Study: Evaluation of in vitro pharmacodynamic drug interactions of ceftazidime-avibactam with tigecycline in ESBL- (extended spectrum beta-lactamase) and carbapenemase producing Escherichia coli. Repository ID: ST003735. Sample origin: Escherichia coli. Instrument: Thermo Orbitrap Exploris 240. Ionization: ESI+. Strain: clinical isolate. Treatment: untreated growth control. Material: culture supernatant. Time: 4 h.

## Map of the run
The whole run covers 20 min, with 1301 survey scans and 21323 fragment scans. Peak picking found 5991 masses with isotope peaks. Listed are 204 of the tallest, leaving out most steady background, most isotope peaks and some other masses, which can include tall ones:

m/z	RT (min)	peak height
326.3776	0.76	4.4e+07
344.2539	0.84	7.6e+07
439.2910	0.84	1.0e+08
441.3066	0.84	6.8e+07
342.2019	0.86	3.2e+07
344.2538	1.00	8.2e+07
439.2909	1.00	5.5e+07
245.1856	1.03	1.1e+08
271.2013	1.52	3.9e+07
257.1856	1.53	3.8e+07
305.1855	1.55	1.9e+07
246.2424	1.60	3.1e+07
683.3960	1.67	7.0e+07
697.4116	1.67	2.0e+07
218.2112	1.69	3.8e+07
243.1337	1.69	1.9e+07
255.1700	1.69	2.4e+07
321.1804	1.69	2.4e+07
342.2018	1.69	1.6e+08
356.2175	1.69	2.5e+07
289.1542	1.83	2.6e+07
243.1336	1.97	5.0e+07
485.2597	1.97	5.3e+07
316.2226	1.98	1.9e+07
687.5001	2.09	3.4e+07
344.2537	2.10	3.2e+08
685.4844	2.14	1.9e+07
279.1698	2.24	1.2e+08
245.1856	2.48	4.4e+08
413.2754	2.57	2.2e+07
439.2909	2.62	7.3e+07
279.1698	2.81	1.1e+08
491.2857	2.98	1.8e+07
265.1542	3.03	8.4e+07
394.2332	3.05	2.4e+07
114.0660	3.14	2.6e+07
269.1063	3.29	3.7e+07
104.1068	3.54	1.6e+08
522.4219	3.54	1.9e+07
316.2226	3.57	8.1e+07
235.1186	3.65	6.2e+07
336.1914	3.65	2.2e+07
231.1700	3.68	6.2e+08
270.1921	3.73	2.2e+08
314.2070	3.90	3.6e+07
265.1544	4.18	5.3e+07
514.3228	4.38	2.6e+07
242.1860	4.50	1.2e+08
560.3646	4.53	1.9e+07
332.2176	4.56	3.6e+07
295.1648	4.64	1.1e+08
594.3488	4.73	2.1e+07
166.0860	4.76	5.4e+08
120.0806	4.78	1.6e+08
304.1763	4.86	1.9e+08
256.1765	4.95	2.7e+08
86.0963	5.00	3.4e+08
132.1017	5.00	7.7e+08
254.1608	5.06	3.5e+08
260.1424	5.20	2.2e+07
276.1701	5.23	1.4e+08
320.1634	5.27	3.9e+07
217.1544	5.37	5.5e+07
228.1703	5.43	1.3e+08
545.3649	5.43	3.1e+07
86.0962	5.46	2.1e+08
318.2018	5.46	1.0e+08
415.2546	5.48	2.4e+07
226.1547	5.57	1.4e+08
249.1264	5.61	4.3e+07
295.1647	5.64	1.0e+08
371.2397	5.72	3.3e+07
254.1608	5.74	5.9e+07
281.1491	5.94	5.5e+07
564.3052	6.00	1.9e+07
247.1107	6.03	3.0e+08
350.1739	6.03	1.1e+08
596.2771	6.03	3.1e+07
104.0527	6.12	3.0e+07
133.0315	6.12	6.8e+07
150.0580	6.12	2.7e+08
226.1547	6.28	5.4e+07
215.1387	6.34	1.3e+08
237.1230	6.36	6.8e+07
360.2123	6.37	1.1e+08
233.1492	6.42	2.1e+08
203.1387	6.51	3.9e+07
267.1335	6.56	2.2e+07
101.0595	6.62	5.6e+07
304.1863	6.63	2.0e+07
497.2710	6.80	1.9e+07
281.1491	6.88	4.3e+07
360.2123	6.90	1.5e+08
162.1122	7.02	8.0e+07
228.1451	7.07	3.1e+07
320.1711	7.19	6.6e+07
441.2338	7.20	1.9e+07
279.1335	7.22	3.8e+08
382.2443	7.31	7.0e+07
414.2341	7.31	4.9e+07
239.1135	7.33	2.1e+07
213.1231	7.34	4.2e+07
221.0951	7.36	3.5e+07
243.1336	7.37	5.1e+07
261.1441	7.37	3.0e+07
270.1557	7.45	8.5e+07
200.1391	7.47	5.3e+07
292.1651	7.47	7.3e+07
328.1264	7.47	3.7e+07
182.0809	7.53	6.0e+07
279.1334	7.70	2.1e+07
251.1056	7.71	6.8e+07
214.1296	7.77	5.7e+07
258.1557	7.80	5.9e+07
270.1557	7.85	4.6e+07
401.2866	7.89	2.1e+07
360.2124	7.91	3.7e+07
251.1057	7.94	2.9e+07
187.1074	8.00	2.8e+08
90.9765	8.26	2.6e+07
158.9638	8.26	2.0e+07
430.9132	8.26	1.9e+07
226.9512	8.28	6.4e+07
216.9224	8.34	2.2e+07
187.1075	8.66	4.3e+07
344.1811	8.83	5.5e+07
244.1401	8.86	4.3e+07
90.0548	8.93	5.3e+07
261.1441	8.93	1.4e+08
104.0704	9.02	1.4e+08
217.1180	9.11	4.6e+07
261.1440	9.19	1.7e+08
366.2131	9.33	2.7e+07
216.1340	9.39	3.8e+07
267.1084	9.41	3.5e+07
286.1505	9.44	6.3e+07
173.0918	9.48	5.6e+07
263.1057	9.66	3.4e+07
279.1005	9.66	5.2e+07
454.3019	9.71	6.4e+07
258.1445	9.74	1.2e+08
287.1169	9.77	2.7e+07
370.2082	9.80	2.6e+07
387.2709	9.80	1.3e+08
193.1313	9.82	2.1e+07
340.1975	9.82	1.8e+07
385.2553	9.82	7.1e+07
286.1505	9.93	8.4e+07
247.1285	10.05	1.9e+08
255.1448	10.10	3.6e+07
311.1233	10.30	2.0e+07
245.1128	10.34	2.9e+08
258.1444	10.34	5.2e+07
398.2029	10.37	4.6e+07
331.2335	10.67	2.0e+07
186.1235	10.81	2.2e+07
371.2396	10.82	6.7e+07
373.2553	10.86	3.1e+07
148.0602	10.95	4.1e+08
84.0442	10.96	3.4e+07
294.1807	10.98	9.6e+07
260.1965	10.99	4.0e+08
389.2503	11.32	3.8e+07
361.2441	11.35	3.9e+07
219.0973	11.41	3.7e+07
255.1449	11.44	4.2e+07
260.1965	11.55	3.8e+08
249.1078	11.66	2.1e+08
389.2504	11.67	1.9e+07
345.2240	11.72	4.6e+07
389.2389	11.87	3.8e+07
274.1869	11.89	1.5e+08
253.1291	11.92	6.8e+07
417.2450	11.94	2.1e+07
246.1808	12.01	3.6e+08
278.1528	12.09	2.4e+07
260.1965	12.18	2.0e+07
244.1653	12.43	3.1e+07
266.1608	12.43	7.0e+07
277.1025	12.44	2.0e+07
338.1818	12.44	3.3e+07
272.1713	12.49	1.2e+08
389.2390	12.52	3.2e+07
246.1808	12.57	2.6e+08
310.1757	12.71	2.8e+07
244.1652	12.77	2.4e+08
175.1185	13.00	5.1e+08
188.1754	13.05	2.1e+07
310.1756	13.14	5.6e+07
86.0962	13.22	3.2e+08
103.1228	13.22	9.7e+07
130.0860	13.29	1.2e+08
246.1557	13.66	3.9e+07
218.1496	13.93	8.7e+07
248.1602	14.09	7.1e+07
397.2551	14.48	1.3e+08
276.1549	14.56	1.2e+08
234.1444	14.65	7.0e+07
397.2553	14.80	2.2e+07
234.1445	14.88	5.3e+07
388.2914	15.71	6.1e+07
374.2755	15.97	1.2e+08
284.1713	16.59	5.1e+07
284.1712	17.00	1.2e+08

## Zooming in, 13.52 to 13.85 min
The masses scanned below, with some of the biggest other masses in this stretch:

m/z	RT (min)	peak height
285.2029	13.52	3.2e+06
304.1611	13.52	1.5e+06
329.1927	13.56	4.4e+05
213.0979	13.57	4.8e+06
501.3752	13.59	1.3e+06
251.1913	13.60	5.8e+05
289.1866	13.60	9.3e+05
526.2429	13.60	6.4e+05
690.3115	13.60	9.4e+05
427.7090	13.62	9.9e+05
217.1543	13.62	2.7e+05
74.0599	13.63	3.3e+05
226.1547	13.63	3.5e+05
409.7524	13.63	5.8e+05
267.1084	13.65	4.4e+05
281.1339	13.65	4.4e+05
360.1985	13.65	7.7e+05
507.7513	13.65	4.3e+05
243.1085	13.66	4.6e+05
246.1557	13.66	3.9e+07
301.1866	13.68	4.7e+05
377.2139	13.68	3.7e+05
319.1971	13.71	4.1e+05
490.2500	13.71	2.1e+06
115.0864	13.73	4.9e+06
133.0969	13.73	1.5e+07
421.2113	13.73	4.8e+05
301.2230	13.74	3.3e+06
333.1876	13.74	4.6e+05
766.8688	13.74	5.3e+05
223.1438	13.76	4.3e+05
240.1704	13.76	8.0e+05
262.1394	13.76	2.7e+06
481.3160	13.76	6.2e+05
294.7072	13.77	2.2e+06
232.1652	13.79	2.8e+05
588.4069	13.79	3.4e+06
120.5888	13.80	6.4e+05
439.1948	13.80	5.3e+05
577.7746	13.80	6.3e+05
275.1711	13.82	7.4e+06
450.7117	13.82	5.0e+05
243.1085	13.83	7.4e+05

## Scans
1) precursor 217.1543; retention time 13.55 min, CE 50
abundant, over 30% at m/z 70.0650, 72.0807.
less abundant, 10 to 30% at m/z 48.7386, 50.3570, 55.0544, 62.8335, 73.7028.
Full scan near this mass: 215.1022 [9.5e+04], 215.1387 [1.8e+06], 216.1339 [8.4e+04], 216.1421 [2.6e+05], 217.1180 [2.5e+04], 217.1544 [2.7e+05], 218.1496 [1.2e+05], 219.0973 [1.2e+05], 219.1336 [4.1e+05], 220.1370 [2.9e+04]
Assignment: Ion C10H21N2O3+, likely [M+H]+ of C10H20N2O3; structure open. Likely class: Carboxylic acids and derivatives.
Peak formulas, by exact mass: 55.0544 C4H7+; 70.0650 C4H8N+; 72.0807 C4H10N+
Ranked candidates for C10H20N2O3 [M+H]+: Valylvaline, CC(C)C(N)C(=O)NC(C(=O)O)C(C)C 15%; something else 85%

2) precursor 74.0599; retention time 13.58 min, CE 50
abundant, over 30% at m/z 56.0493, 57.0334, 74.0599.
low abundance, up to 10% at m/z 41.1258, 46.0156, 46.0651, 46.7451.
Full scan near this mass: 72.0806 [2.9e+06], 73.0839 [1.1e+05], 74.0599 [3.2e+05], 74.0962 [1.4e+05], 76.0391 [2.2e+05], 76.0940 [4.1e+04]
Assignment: Ion C3H8NO+, likely [M+H]+ of C3H7NO; structure open.
Peak formulas, by exact mass: 46.0651 C2H8N+ loss of CO; 56.0493 C3H6N+ loss of H2O; 57.0334 C3H5O+ loss of NH3; 74.0599 C3H8NO+ precursor
Ranked candidates for C3H7NO [M+H]+: Aminoacetone, CC(=O)CN 39%; Propanamide, CCC(N)=O 9%; 2-aminoprop-2-en-1-ol, C=C(N)CO 3%; something else 49%

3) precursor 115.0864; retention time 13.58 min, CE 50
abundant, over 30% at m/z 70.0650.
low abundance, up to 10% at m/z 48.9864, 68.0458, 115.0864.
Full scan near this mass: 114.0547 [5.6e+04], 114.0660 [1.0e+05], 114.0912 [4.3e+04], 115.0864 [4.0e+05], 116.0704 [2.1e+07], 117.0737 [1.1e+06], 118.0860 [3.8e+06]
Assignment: The ion is C5H11N2O+. Likely class: Carboxylic acids and derivatives.
Peak formulas, by exact mass: 70.0650 C4H8N+ loss of CH3NO; 115.0864 C5H11N2O+ precursor

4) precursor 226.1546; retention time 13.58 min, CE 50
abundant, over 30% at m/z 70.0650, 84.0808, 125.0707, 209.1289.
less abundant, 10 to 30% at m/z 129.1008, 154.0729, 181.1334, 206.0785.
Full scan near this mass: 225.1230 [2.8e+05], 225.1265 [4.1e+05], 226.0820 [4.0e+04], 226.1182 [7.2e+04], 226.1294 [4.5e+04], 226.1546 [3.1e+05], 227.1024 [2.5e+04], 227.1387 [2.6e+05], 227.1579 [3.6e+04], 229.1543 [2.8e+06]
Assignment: Ion C11H20N3O2+, likely [M+H]+ of C11H19N3O2; structure open. Likely class: Carboxylic acids and derivatives.
Peak formulas, by exact mass: 70.0650 C4H8N+; 84.0808 C5H10N+; 125.0707 C6H9N2O+; 154.0729 C7H10N2O2+•; 181.1334 C10H17N2O+ loss of CH3NO; 209.1289 C11H17N2O2+ loss of NH3

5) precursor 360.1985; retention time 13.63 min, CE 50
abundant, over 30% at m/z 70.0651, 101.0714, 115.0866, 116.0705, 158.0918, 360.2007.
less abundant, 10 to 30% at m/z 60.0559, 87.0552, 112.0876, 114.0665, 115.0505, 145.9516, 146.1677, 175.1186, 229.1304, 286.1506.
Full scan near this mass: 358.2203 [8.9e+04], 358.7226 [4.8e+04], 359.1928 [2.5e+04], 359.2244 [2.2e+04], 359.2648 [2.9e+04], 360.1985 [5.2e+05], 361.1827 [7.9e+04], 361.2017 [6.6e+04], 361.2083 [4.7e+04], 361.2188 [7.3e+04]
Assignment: Ion C13H26N7O5+, likely [M+H]+ of C13H25N7O5; structure open. Likely class: Polypeptides.
Peak formulas, by exact mass: 70.0651 C4H8N+; 87.0552 C3H7N2O+; 101.0714 C4H9N2O+; 112.0876 C5H10N3+; 114.0665 C4H8N3O+; 115.0505 C4H7N2O2+; 115.0866 C5H11N2O+; 116.0705 C5H10NO2+; 158.0918 C6H12N3O2+; 175.1186 C6H15N4O2+; 286.1506 C11H20N5O4+ loss of C2H6N2O; 360.2007 C13H26N7O5+ precursor

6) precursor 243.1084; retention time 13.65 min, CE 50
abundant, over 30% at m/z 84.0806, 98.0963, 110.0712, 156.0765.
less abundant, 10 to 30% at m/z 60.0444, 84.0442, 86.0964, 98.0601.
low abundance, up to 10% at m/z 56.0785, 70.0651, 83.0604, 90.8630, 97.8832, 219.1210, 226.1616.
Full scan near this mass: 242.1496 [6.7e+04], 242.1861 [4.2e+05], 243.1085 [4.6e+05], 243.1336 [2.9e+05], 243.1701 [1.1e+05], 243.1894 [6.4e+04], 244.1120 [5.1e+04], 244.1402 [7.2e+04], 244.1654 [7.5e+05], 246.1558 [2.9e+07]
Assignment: The ion is C9H15N4O4+. Likely class: Carboxylic acids and derivatives.
Peak formulas, by exact mass: 60.0444 C2H6NO+; 70.0651 C4H8N+; 83.0604 C4H7N2+; 84.0442 C4H6NO+; 84.0806 C5H10N+; 86.0964 C5H12N+; 98.0601 C5H8NO+; 98.0963 C6H12N+; 110.0712 C5H8N3+; 156.0765 C6H10N3O2+ loss of C3H5NO2

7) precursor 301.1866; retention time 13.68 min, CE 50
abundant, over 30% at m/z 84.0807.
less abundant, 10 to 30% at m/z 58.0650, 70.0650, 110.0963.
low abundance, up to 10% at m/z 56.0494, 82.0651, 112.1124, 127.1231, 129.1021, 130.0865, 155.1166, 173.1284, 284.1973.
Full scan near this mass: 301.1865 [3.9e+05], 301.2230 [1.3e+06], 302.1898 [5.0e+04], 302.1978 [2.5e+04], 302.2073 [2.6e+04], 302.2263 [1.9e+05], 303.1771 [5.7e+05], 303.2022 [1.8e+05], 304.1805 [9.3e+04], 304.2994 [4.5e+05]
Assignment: The ion is C13H25N4O4+. May be an in-source fragment.
Peak formulas, by exact mass: 58.0650 C3H8N+; 70.0650 C4H8N+; 84.0807 C5H10N+; 110.0963 C7H12N+; 127.1231 C7H15N2+; 129.1021 C6H13N2O+; 130.0865 C6H12NO2+; 173.1284 C8H17N2O2+

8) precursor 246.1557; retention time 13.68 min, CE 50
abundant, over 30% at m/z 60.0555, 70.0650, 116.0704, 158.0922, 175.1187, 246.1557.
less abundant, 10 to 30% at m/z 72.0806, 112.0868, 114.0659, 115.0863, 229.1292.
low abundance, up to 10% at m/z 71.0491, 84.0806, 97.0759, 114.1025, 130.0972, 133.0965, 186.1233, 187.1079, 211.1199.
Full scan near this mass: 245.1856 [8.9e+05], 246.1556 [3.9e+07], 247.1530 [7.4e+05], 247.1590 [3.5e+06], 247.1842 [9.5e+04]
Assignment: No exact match. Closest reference: Valylarginine, CC(C)C(N)C(=O)NC(CCCN=C(N)N)C(=O)O ([M+H]+ 274.1874), shifted by -28.0313 (-C2H4). Formula C9H19N5O3, [M+H]+. Treat the relationship as a lead only.
Peak formulas, by exact mass: 70.0650 C4H8N+; 72.0806 C4H10N+; 84.0806 C5H10N+; 112.0868 C5H10N3+; 114.0659 C4H8N3O+; 114.1025 C5H12N3+; 115.0863 C5H11N2O+; 116.0704 C5H10NO2+; 130.0972 C5H12N3O+; 133.0965 C5H13N2O2+; 158.0922 C6H12N3O2+ loss of C3H8N2O; 175.1187 C6H15N4O2+ loss of C3H5NO; 186.1233 C8H16N3O2+ loss of CH4N2O; 187.1079 C8H15N2O3+ loss of CH5N3; 229.1292 C9H17N4O3+ loss of NH3; 246.1557 C9H20N5O3+ precursor

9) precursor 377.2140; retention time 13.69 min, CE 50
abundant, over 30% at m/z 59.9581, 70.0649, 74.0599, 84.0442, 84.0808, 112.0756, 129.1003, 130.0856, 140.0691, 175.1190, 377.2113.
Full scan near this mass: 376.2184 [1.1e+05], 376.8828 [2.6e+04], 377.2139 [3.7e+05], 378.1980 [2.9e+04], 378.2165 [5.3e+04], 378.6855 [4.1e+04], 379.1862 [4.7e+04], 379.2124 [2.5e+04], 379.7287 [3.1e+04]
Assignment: Ion C14H29N6O6+, likely [M+H]+ of C14H28N6O6; structure open. Likely class: Polypeptides.
Peak formulas, by exact mass: 70.0649 C4H8N+; 74.0599 C3H8NO+; 84.0442 C4H6NO+; 84.0808 C5H10N+; 112.0756 C6H10NO+; 130.0856 C6H12NO2+; 140.0691 C5H8N4O+•; 175.1190 C6H15N4O2+; 377.2113 C14H29N6O6+ precursor
Ranked candidates for C14H28N6O6 [M+H]+: Thr-Thr-Arg, CC(O)C(N)C(=O)NC(C(=O)NC(CCCN=C(N)N)C(=O)O)C(C)O 10%; something else 90%

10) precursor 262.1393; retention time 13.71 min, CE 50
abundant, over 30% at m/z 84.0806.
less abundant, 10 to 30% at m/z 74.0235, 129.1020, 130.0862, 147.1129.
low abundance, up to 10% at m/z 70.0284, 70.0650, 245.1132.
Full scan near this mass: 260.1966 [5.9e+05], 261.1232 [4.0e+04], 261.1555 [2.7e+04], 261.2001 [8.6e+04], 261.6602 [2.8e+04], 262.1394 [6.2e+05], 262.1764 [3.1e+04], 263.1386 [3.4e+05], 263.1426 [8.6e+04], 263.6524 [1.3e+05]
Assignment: The ion is C10H20N3O5+. Likely class: Carboxylic acids and derivatives. May be an in-source fragment.
Peak formulas, by exact mass: 70.0284 C3H4NO+; 74.0235 C2H4NO2+; 84.0806 C5H10N+; 129.1020 C6H13N2O+; 130.0862 C6H12NO2+; 147.1129 C6H15N2O2+; 245.1132 C10H17N2O5+ loss of NH3

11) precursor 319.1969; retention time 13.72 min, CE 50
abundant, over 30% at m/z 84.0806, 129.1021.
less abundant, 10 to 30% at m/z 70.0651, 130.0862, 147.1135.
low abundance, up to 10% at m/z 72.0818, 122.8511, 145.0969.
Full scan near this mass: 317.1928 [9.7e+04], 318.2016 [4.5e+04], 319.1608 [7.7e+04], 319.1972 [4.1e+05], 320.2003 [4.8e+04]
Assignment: Ion C13H27N4O5+, likely [M+H]+ of C13H26N4O5; structure open.
Peak formulas, by exact mass: 70.0651 C4H8N+; 84.0806 C5H10N+; 129.1021 C6H13N2O+; 130.0862 C6H12NO2+; 145.0969 C6H13N2O2+; 147.1135 C6H15N2O2+

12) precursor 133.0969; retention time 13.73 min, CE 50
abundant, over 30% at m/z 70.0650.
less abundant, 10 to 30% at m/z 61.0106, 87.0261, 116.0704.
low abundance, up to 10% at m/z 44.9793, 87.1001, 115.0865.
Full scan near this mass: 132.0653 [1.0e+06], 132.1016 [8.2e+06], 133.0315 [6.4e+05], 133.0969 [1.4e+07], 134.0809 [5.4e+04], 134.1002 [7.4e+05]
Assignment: Likely Ornithine, NCCCC(N)C(=O)O (C5H12N2O2, [M+H]+). Likely class: Carboxylic acids and derivatives.
Peak formulas, by exact mass: 70.0650 C4H8N+ loss of CH5NO2; 115.0865 C5H11N2O+ loss of H2O; 116.0704 C5H10NO2+ loss of NH3
Ranked candidates for C5H12N2O2 [M+H]+: Ornithine, NCCCC(N)C(=O)O 81%; something else 19%

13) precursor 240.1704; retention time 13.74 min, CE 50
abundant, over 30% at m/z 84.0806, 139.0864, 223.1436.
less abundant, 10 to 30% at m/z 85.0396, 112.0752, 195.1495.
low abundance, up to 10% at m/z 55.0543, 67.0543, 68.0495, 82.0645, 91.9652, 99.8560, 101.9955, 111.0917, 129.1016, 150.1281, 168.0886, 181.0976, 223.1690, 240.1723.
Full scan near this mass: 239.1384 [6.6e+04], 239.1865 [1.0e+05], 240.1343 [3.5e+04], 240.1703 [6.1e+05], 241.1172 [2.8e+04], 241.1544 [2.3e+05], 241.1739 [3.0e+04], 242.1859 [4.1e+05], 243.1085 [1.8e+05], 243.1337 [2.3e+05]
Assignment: The ion is C12H22N3O2+.
Peak formulas, by exact mass: 55.0543 C4H7+; 67.0543 C5H7+; 68.0495 C4H6N+; 82.0645 C5H8N+; 84.0806 C5H10N+; 85.0396 C3H5N2O+; 111.0917 C6H11N2+; 112.0752 C6H10NO+; 129.1016 C6H13N2O+; 139.0864 C7H11N2O+; 150.1281 C10H16N+ loss of C2H6N2O2; 195.1495 C11H19N2O+ loss of CH3NO; 223.1436 C12H19N2O2+ loss of NH3; 240.1723 C12H22N3O2+ precursor

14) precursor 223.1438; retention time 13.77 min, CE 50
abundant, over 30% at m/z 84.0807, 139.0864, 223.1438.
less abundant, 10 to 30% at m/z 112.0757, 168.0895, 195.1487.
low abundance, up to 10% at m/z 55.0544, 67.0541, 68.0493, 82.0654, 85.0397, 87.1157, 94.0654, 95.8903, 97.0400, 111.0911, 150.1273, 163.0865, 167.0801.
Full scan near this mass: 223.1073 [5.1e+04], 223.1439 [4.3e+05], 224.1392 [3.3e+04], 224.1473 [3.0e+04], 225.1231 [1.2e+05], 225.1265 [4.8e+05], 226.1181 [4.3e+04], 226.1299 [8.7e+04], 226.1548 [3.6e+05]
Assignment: Comes out with scan 13, which has this ion among its fragments, so it may be a piece formed before the scan. From this scan alone: The ion is C12H19N2O2+.
Peak formulas, by exact mass: 67.0541 C5H7+; 68.0493 C4H6N+; 84.0807 C5H10N+; 111.0911 C6H11N2+; 112.0757 C6H10NO+; 139.0864 C7H11N2O+ loss of C5H8O; 168.0895 C8H12N2O2+•; 195.1487 C11H19N2O+ loss of CO; 223.1438 C12H19N2O2+ precursor

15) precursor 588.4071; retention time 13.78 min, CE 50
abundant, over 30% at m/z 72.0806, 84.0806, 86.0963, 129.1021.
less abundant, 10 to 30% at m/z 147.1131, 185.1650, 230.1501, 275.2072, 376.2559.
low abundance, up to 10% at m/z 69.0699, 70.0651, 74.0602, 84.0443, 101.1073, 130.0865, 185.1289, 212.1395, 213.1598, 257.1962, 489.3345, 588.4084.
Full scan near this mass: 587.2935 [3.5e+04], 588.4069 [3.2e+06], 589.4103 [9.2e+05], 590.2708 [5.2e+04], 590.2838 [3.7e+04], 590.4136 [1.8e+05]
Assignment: Ion C27H54N7O7+, likely [M+H]+ of C27H53N7O7; structure open. Likely class: Polypeptides.
Peak formulas, by exact mass: 72.0806 C4H10N+; 74.0602 C3H8NO+; 84.0443 C4H6NO+; 84.0806 C5H10N+; 86.0963 C5H12N+; 129.1021 C6H13N2O+; 130.0865 C6H12NO2+; 147.1131 C6H15N2O2+; 185.1650 C10H21N2O+; 212.1395 C10H18N3O2+; 213.1598 C11H21N2O2+; 230.1501 C10H20N3O3+; 275.2072 C12H27N4O3+; 376.2559 C16H34N5O5+; 588.4084 C27H54N7O7+ precursor
Ranked candidates for C27H53N7O7 [M+H]+: CCC(C)C(NC(=O)C(N)C(C)C)C(=O)NC(C(=O)NC(CCCCN)C(=O)NC(CCCCN)C(=O)O)C(C)O (in silico) 15%; something else 85%

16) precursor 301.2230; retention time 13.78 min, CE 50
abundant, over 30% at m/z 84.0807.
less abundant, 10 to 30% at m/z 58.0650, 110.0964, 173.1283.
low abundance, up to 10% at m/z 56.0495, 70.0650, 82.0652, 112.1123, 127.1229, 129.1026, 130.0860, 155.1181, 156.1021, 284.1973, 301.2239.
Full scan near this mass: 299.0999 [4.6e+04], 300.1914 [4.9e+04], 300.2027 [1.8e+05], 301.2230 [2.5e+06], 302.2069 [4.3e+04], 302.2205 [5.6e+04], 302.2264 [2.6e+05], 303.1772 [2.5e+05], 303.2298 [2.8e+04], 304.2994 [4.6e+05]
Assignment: Ion C14H29N4O3+, likely [M+H]+ of C14H28N4O3; structure open. Likely class: Carboxylic acids and derivatives.
Peak formulas, by exact mass: 58.0650 C3H8N+; 70.0650 C4H8N+; 84.0807 C5H10N+; 110.0964 C7H12N+; 112.1123 C7H14N+; 127.1229 C7H15N2+; 130.0860 C6H12NO2+; 173.1283 C8H17N2O2+; 284.1973 C14H26N3O3+ loss of NH3; 301.2239 C14H29N4O3+ precursor

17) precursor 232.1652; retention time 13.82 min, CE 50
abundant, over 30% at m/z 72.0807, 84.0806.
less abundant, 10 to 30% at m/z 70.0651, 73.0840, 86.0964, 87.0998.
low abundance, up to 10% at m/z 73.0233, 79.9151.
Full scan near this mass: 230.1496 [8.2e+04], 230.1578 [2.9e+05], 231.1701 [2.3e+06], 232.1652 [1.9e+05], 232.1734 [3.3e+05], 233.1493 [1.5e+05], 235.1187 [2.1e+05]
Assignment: The ion is C10H22N3O3+. Likely class: Carboxylic acids and derivatives.
Peak formulas, by exact mass: 70.0651 C4H8N+; 72.0807 C4H10N+; 84.0806 C5H10N+; 86.0964 C5H12N+

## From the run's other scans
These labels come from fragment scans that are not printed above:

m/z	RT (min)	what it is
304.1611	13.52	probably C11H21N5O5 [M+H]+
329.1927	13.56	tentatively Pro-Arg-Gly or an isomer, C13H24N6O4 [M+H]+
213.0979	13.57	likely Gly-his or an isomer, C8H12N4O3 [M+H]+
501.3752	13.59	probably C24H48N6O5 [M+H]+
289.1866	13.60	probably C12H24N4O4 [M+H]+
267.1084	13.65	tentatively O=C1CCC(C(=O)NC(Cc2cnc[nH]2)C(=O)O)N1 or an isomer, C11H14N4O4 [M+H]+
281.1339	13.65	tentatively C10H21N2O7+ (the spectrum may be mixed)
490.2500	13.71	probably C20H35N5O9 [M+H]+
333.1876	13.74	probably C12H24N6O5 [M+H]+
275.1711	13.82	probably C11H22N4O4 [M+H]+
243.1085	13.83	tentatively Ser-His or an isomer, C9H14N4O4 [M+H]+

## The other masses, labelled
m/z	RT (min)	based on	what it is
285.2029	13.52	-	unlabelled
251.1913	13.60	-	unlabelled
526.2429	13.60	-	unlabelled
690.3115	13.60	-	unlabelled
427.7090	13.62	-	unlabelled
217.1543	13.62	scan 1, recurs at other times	probably C10H20N2O3 [M+H]+ (perhaps background, or a peak's tail)
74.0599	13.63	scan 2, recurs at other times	probably C3H7NO [M+H]+ (perhaps background, or a peak's tail)
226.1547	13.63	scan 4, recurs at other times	probably C11H19N3O2 [M+H]+ (perhaps background, or a peak's tail)
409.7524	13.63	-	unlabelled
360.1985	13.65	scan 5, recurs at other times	probably C13H25N7O5 [M+H]+ (perhaps background, or a peak's tail)
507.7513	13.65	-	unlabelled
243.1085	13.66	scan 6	C9H15N4O4+
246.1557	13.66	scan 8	probably C9H19N5O3 [M+H]+
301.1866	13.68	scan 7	C13H25N4O4+
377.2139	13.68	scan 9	probably C14H28N6O6 [M+H]+
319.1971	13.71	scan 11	probably C13H26N4O5 [M+H]+
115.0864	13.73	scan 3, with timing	probably [M+H-H2O]+ of the molecule that gives 133.0969 (likely Ornithine)
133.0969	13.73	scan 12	likely Ornithine, C5H12N2O2 [M+H]+
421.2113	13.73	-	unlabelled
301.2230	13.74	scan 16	probably C14H28N4O3 [M+H]+
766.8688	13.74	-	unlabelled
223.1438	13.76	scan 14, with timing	C12H19N2O2+, probably an in-source fragment of the molecule that gives 240.1704 (C12H22N3O2+)
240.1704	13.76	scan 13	C12H22N3O2+
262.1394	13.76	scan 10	C10H20N3O5+
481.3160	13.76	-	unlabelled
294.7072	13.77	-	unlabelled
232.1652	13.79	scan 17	C10H22N3O3+
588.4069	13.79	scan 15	probably C27H53N7O7 [M+H]+
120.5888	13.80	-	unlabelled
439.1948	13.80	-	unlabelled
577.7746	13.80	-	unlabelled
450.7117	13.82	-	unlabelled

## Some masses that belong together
- At 13.73 min, 2 masses probably come from one molecule, likely Ornithine (C5H12N2O2): 133.0969 [M+H]+ and 115.0864 [M+H-H2O]+.